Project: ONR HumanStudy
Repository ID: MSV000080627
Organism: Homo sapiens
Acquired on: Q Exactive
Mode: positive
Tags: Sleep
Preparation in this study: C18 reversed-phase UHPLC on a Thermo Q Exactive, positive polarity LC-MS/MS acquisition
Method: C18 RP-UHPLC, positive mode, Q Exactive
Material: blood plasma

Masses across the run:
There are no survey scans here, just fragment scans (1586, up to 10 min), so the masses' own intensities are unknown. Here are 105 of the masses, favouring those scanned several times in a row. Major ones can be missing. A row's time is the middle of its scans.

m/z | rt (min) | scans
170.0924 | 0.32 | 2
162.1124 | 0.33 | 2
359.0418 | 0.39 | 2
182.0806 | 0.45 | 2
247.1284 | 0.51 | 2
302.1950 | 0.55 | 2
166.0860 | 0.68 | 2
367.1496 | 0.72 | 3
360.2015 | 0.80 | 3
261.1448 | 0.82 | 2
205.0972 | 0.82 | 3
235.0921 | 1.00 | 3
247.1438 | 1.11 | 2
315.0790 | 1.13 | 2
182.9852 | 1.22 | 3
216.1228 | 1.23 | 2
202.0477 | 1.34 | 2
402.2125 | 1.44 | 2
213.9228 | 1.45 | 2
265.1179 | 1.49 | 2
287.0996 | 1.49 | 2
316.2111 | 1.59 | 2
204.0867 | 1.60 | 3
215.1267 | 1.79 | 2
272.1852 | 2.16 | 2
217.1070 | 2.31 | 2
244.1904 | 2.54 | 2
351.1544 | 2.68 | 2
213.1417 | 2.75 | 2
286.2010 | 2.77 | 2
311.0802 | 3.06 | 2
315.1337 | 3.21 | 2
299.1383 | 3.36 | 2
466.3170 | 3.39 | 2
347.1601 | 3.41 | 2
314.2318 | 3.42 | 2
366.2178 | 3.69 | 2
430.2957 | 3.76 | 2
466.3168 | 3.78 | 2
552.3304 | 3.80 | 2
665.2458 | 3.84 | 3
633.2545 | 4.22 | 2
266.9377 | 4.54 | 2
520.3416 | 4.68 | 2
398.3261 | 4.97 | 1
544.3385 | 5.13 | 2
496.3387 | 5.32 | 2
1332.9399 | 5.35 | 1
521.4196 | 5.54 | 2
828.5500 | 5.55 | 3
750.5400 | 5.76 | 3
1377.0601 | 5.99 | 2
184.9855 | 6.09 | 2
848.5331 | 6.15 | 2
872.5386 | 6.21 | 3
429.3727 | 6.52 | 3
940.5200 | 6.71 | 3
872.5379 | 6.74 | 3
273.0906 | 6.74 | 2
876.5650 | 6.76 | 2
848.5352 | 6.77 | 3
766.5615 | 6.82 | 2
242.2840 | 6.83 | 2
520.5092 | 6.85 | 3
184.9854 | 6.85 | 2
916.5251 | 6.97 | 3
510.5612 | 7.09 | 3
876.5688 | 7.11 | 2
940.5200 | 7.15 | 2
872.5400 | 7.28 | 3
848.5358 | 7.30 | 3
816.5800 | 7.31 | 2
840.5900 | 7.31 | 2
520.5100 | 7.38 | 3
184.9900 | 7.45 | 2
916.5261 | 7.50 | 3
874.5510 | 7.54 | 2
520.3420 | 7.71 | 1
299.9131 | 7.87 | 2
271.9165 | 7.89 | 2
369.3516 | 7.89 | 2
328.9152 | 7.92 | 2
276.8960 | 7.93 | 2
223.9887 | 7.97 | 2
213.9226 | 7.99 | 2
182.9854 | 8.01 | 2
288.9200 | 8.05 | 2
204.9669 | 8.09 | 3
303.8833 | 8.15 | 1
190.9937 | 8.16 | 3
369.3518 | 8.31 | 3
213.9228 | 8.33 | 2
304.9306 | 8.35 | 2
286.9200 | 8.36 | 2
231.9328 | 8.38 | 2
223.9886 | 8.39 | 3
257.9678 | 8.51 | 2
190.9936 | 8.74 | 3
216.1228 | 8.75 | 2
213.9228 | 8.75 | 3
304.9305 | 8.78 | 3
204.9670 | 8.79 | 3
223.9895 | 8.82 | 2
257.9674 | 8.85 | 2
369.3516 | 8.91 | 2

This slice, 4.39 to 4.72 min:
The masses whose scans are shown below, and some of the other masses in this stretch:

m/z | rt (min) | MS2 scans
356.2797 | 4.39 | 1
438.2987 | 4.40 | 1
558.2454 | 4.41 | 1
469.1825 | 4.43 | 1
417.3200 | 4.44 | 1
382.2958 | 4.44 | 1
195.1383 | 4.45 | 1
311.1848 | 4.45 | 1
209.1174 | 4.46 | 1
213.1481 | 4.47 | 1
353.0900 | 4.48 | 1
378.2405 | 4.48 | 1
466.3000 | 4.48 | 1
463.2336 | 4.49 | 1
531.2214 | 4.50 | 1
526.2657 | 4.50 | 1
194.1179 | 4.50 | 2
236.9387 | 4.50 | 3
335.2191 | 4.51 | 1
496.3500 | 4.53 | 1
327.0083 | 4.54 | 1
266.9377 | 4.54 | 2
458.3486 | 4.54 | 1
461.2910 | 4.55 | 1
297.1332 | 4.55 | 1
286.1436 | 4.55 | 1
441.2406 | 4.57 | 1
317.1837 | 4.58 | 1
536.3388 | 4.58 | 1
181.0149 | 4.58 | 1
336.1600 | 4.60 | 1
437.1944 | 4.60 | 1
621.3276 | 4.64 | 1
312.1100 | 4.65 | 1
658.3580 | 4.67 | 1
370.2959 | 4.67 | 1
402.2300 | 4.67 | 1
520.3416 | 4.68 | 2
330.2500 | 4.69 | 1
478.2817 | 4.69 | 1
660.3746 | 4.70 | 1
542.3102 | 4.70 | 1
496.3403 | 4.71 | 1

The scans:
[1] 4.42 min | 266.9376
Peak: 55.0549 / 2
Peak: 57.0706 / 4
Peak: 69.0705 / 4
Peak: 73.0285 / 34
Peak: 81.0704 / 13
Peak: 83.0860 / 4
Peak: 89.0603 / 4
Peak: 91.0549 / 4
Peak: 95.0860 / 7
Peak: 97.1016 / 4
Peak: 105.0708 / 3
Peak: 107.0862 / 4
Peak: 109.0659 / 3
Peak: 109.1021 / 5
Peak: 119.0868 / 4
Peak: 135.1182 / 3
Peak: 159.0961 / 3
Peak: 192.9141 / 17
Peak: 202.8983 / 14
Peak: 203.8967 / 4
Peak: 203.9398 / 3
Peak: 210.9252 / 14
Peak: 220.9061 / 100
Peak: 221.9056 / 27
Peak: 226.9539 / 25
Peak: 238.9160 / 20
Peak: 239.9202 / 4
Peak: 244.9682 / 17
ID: Likely inorganic or metal-containing ion.

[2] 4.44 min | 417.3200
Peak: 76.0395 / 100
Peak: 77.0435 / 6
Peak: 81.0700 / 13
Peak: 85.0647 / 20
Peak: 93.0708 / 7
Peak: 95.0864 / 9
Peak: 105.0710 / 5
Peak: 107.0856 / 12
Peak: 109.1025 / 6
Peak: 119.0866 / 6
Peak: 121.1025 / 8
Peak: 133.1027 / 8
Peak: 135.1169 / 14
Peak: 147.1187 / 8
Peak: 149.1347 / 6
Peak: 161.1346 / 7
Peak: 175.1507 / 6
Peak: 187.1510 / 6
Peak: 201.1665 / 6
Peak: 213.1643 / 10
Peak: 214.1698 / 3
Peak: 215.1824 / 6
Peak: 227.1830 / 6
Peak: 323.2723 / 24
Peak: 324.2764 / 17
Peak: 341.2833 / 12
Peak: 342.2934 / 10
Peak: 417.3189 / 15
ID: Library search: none. Formula: undetermined. Low-mass fragments fit 135.1169 C10H15+, 119.0866 C9H11+, 107.0856 C8H11+, 95.0864 C7H11+, 93.0708 C7H9+, 81.0700 C6H9+, 76.0395 C2H6NO2+.

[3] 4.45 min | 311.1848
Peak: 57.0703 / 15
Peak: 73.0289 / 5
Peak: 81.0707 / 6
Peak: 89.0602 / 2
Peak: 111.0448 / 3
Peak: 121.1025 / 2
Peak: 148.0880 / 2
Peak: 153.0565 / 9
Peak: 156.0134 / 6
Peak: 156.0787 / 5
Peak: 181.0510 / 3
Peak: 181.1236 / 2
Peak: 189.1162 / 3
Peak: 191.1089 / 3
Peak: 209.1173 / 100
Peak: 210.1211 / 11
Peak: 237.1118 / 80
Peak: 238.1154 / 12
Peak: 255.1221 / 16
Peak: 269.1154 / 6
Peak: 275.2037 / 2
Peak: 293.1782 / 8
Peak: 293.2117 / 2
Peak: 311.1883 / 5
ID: Ion C17H27O5+, likely [M+H]+ of C17H26O5; structure open.
Assigned peaks: m/z 311.1883 precursor; m/z 255.1221 C13H19O5+; m/z 237.1118 C13H17O4+; m/z 209.1173 C12H17O3+; m/z 81.0707 C6H9+; m/z 73.0289 C3H5O2+; m/z 57.0703 C4H9+

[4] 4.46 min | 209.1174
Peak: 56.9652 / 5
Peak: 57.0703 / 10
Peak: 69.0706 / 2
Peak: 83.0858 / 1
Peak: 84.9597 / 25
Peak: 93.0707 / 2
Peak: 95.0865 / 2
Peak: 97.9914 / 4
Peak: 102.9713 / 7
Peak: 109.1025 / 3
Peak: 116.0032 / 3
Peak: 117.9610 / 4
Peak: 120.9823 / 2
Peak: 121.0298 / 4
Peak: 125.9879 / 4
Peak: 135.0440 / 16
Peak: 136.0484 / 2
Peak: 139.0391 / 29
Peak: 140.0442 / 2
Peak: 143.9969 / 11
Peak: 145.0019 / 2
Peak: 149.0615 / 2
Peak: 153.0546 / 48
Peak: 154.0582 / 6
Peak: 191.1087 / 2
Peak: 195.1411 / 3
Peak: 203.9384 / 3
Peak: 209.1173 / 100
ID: Tentative composition C12H17O3+. May be an in-source fragment.
Assigned peaks: m/z 209.1173 precursor; m/z 153.0546 C8H9O3+; m/z 139.0391 C7H7O3+; m/z 135.0440 C8H7O2+; m/z 95.0865 C7H11+; m/z 57.0703 C4H9+

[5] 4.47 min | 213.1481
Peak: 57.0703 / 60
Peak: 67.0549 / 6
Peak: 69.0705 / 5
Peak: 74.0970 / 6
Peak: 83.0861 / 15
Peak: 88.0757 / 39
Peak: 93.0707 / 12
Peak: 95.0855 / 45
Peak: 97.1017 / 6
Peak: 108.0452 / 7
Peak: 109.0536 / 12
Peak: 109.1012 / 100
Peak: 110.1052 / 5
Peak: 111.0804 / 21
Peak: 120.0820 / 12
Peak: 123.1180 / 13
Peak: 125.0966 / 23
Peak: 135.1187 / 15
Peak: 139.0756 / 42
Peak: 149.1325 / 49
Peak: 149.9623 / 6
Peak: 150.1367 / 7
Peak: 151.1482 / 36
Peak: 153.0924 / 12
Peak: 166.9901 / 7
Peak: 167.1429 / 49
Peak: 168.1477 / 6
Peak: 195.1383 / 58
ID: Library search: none. Formula: undetermined. Neutral losses: H2O to 195.1383, CH2O2 to 167.1429, CH2O2 + H2O to 149.1325. Low-mass fragments fit 151.1482 C11H19+, 149.1325 C11H17+, 125.0966 C8H13O+, 123.1180 C9H15+, 109.1012 C8H13+, 97.1017 C7H13+, 95.0855 C7H11+, 93.0707 C7H9+, 83.0861 C6H11+, 74.0970 C4H12N+, 69.0705 C5H9+, 67.0549 C5H7+, 57.0703 C4H9+.

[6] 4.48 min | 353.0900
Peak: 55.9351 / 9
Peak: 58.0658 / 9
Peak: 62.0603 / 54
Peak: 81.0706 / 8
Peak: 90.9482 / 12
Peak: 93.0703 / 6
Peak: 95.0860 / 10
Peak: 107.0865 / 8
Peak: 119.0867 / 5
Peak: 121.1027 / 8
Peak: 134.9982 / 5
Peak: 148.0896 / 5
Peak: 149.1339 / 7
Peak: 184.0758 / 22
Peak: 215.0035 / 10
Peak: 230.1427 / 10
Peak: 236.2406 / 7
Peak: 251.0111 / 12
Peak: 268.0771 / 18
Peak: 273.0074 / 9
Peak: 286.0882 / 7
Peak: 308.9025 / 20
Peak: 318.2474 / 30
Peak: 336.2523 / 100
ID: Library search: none. Formula: undetermined. Low-mass fragments fit 107.0865 C8H11+, 95.0860 C7H11+, 93.0703 C7H9+, 81.0706 C6H9+, 62.0603 C2H8NO+, 58.0658 C3H8N+.

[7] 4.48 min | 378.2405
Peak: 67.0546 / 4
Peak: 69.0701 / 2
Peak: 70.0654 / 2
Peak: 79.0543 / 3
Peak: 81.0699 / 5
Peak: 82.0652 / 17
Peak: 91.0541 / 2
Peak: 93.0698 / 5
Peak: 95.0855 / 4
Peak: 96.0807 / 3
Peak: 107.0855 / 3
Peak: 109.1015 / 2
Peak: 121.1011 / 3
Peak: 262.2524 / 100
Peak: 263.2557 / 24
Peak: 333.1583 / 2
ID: The ion is C18H37NO5P+.

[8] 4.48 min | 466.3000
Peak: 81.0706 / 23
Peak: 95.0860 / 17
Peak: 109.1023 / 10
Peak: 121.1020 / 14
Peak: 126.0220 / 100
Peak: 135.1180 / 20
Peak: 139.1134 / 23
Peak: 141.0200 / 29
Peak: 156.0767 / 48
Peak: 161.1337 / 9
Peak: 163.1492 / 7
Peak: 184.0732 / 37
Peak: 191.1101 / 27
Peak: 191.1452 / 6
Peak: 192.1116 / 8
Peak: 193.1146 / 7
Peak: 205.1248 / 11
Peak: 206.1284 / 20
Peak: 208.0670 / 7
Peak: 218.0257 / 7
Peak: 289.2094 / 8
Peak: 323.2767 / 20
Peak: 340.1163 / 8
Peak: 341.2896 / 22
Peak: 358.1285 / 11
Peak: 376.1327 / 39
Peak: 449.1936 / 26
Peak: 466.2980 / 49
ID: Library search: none. Formula: undetermined. Low-mass fragments fit 163.1492 C12H19+, 121.1020 C9H13+, 95.0860 C7H11+, 81.0706 C6H9+.

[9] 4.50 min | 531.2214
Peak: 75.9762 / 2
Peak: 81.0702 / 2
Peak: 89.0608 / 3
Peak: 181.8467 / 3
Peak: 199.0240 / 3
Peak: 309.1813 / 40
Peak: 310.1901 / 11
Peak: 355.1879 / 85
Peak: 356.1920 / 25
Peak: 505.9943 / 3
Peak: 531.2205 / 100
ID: Ion C26H36NaO10+, likely [M+Na]+ of C26H36O10; structure open.
Assigned peaks: m/z 531.2205 precursor; m/z 355.1879 C20H28NaO4+; m/z 310.1901 C19H27NaO2+•; m/z 309.1813 C19H26NaO2+

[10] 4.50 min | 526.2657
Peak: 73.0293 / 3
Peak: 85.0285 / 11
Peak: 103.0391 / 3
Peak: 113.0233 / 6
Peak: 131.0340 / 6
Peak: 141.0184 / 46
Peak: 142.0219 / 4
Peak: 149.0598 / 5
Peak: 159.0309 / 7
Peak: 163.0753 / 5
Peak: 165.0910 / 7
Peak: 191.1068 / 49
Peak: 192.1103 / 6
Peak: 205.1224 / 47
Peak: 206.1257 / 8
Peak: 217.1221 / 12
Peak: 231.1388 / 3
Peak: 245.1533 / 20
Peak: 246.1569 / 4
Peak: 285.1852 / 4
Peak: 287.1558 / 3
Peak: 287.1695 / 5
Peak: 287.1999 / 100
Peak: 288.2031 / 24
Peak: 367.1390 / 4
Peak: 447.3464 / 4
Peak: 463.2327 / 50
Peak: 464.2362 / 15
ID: Appears at about the same time as scan 9, and the two masses fit one molecule, C26H36O10, as [M+Na]+ there and [M+NH4]+ here. That would make the ion C26H40NO10+.
Assigned peaks: m/z 463.2327 C25H35O8+; m/z 287.1999 C19H27O2+; m/z 245.1533 C16H21O2+; m/z 217.1221 C14H17O2+; m/z 205.1224 C13H17O2+; m/z 191.1068 C12H15O2+; m/z 165.0910 C10H13O2+; m/z 163.0753 C10H11O2+; m/z 149.0598 C9H9O2+; m/z 141.0184 C6H5O4+; m/z 131.0340 C5H7O4+; m/z 113.0233 C5H5O3+; m/z 85.0285 C4H5O2+

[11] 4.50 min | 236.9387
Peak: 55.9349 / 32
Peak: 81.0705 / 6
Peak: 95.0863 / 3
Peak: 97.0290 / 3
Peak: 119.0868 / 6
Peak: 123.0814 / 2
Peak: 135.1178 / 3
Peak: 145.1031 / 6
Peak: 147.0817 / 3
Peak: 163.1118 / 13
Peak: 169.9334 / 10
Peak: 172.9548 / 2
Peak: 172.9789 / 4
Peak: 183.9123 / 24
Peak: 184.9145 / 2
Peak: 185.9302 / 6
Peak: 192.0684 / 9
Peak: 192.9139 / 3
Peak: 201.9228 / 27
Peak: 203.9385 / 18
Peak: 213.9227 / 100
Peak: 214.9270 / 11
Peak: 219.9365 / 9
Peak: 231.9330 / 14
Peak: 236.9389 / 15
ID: Likely inorganic or metal-containing ion.

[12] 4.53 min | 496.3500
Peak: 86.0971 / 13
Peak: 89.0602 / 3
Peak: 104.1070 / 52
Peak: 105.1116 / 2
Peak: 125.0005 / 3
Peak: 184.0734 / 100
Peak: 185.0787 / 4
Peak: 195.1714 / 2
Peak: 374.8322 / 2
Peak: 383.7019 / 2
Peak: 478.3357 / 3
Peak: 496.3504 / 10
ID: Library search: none. Formula: undetermined. Low-mass fragments fit 104.1070 C5H14NO+, 86.0971 C5H12N+.

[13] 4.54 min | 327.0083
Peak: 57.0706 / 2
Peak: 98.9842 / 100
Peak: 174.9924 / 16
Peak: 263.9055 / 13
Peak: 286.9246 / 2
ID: Tentative composition C9H19Cl3O4P+. Likely class: Organic phosphoric acids and derivatives.

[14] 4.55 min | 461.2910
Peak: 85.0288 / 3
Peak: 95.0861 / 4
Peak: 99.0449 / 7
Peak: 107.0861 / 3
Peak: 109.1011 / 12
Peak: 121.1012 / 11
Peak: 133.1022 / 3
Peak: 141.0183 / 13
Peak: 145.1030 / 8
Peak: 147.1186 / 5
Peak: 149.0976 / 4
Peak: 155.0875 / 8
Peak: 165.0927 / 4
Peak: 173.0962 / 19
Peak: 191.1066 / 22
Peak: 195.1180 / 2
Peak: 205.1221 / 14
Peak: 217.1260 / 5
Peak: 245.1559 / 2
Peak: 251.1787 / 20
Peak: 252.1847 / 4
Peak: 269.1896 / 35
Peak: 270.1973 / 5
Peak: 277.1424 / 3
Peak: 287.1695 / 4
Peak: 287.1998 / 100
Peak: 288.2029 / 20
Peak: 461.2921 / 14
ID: Tentative composition C27H41O6+.
Assigned peaks: m/z 461.2921 precursor; m/z 287.1998 C19H27O2+; m/z 269.1896 C19H25O+; m/z 251.1787 C19H23+; m/z 205.1221 C13H17O2+; m/z 191.1066 C12H15O2+; m/z 173.0962 C12H13O+; m/z 141.0183 C6H5O4+; m/z 121.1012 C9H13+; m/z 109.1011 C8H13+; m/z 99.0449 C5H7O2+

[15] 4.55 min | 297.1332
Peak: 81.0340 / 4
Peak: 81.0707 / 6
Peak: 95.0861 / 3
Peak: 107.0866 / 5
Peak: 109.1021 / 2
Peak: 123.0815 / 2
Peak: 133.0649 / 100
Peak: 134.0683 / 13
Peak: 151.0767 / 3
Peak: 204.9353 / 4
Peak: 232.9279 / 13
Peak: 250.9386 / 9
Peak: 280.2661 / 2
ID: Ion C15H21O6+, likely [M+H]+ of C15H20O6; structure open.
Assigned peaks: m/z 133.0649 C9H9O+; m/z 107.0866 C8H11+; m/z 81.0707 C6H9+; m/z 81.0340 C5H5O+

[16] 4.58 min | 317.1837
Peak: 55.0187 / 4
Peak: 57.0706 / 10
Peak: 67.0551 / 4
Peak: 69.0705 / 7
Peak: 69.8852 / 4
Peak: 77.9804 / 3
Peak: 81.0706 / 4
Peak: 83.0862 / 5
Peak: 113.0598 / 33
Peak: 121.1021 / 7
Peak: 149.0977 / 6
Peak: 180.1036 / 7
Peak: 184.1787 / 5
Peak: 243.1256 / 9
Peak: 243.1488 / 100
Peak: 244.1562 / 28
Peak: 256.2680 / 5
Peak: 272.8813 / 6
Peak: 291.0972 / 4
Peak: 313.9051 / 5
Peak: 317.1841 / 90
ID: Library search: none. Candidate ion formulas, none certain: C18H25N2O3+ 0.12. Low-mass fragments fit 121.1021 C9H13+, 69.0705 C5H9+, 57.0706 C4H9+.

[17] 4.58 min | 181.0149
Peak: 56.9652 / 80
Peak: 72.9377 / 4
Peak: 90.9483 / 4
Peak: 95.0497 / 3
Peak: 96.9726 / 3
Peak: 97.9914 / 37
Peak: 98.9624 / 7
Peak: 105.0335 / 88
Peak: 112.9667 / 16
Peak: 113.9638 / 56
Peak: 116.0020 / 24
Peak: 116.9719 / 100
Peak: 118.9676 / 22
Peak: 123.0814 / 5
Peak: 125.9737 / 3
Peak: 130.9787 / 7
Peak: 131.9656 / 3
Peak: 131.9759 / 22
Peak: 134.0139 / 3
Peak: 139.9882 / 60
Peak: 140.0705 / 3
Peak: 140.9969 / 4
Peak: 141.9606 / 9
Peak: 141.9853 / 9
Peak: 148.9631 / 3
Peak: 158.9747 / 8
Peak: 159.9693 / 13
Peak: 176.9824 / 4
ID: Likely inorganic or metal-containing ion.

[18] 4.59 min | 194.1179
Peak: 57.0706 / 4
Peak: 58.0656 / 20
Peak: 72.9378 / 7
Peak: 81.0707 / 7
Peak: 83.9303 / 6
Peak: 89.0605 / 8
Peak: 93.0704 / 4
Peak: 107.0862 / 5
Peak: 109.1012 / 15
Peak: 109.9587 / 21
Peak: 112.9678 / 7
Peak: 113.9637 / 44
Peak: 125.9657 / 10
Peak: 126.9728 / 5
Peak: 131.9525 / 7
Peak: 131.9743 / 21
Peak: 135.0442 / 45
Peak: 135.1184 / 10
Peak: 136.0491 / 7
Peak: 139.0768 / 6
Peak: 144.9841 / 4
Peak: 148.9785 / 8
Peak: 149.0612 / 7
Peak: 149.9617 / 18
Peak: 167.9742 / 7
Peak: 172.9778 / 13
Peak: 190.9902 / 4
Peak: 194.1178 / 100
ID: Tentative composition C11H16NO2+.

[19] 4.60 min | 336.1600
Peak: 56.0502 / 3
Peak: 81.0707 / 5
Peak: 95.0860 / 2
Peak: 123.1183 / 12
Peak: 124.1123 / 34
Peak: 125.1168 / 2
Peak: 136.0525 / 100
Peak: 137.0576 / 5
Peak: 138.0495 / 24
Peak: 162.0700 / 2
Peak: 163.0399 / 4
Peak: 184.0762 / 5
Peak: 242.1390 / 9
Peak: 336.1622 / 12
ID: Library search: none. Formula: undetermined. Low-mass fragments fit 124.1123 C8H14N+, 81.0707 C6H9+.

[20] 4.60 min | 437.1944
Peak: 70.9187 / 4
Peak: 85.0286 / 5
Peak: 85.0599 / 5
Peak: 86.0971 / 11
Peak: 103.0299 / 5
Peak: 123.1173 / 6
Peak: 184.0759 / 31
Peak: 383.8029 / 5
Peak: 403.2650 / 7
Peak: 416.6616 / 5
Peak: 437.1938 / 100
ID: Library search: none. Formula: undetermined. Low-mass fragments fit 123.1173 C9H15+, 86.0971 C5H12N+, 85.0286 C4H5O2+.

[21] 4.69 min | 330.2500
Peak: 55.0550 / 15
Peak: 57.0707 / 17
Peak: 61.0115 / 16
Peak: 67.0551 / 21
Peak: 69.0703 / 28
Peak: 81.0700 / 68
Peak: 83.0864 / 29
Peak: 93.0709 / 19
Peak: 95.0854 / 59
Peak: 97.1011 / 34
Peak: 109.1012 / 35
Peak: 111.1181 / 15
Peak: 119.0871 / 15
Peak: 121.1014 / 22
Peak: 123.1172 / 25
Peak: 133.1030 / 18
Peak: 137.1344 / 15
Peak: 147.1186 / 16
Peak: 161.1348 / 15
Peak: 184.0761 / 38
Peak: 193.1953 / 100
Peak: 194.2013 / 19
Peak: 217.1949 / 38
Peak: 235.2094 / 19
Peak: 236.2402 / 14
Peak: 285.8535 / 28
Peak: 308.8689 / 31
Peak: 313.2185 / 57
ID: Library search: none. Formula: undetermined. Low-mass fragments fit 123.1172 C9H15+, 121.1014 C9H13+, 109.1012 C8H13+, 97.1011 C7H13+, 95.0854 C7H11+, 93.0709 C7H9+, 83.0864 C6H11+, 81.0700 C6H9+, 69.0703 C5H9+, 67.0551 C5H7+, 57.0707 C4H9+, 55.0550 C4H7+.

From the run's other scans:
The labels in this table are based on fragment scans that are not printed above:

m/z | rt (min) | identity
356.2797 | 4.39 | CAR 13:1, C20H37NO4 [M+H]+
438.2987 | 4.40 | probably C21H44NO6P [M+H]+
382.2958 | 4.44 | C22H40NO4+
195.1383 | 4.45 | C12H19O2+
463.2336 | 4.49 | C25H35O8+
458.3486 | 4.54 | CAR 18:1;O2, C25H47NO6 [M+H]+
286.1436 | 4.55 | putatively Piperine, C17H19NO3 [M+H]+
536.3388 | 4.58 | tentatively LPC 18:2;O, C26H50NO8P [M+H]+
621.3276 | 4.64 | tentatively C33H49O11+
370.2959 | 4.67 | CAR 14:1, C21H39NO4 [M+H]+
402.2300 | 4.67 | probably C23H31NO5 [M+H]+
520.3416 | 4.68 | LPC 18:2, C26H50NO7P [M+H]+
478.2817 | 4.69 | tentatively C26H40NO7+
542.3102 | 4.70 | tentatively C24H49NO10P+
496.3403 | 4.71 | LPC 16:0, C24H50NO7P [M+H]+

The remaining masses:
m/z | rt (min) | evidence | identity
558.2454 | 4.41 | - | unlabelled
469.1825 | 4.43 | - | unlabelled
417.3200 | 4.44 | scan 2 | unlabelled
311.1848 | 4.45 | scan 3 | probably C17H26O5 [M+H]+
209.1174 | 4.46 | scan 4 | tentatively C12H17O3+
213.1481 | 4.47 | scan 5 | unlabelled
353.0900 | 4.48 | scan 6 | unlabelled
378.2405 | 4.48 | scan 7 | probably C18H37NO5P+
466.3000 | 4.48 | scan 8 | unlabelled
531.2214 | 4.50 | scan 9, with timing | probably [M+Na]+ of the molecule that gives 526.2657 (C26H36O10)
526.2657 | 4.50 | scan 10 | probably C26H36O10 [M+NH4]+
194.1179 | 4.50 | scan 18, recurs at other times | tentatively C11H16NO2+ (perhaps background, or a peak's tail)
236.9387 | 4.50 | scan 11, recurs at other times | probably an inorganic or metal-containing ion (perhaps background, or a peak's tail)
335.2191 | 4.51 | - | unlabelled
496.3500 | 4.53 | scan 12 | unlabelled
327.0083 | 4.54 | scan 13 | tentatively C9H19Cl3O4P+
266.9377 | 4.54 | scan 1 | probably an inorganic or metal-containing ion
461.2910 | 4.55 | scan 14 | tentatively C27H41O6+
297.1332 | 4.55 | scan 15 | probably C15H20O6 [M+H]+
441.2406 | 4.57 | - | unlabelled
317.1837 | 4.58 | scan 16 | unlabelled
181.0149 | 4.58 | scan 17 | probably an inorganic or metal-containing ion
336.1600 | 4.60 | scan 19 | unlabelled
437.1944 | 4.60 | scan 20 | unlabelled
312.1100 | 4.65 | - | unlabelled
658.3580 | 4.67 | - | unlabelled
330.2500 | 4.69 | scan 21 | unlabelled
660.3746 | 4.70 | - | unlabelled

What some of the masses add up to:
- At 4.50 min, 2 masses probably come from one molecule, C26H36O10: 526.2657 [M+NH4]+ and 531.2214 [M+Na]+.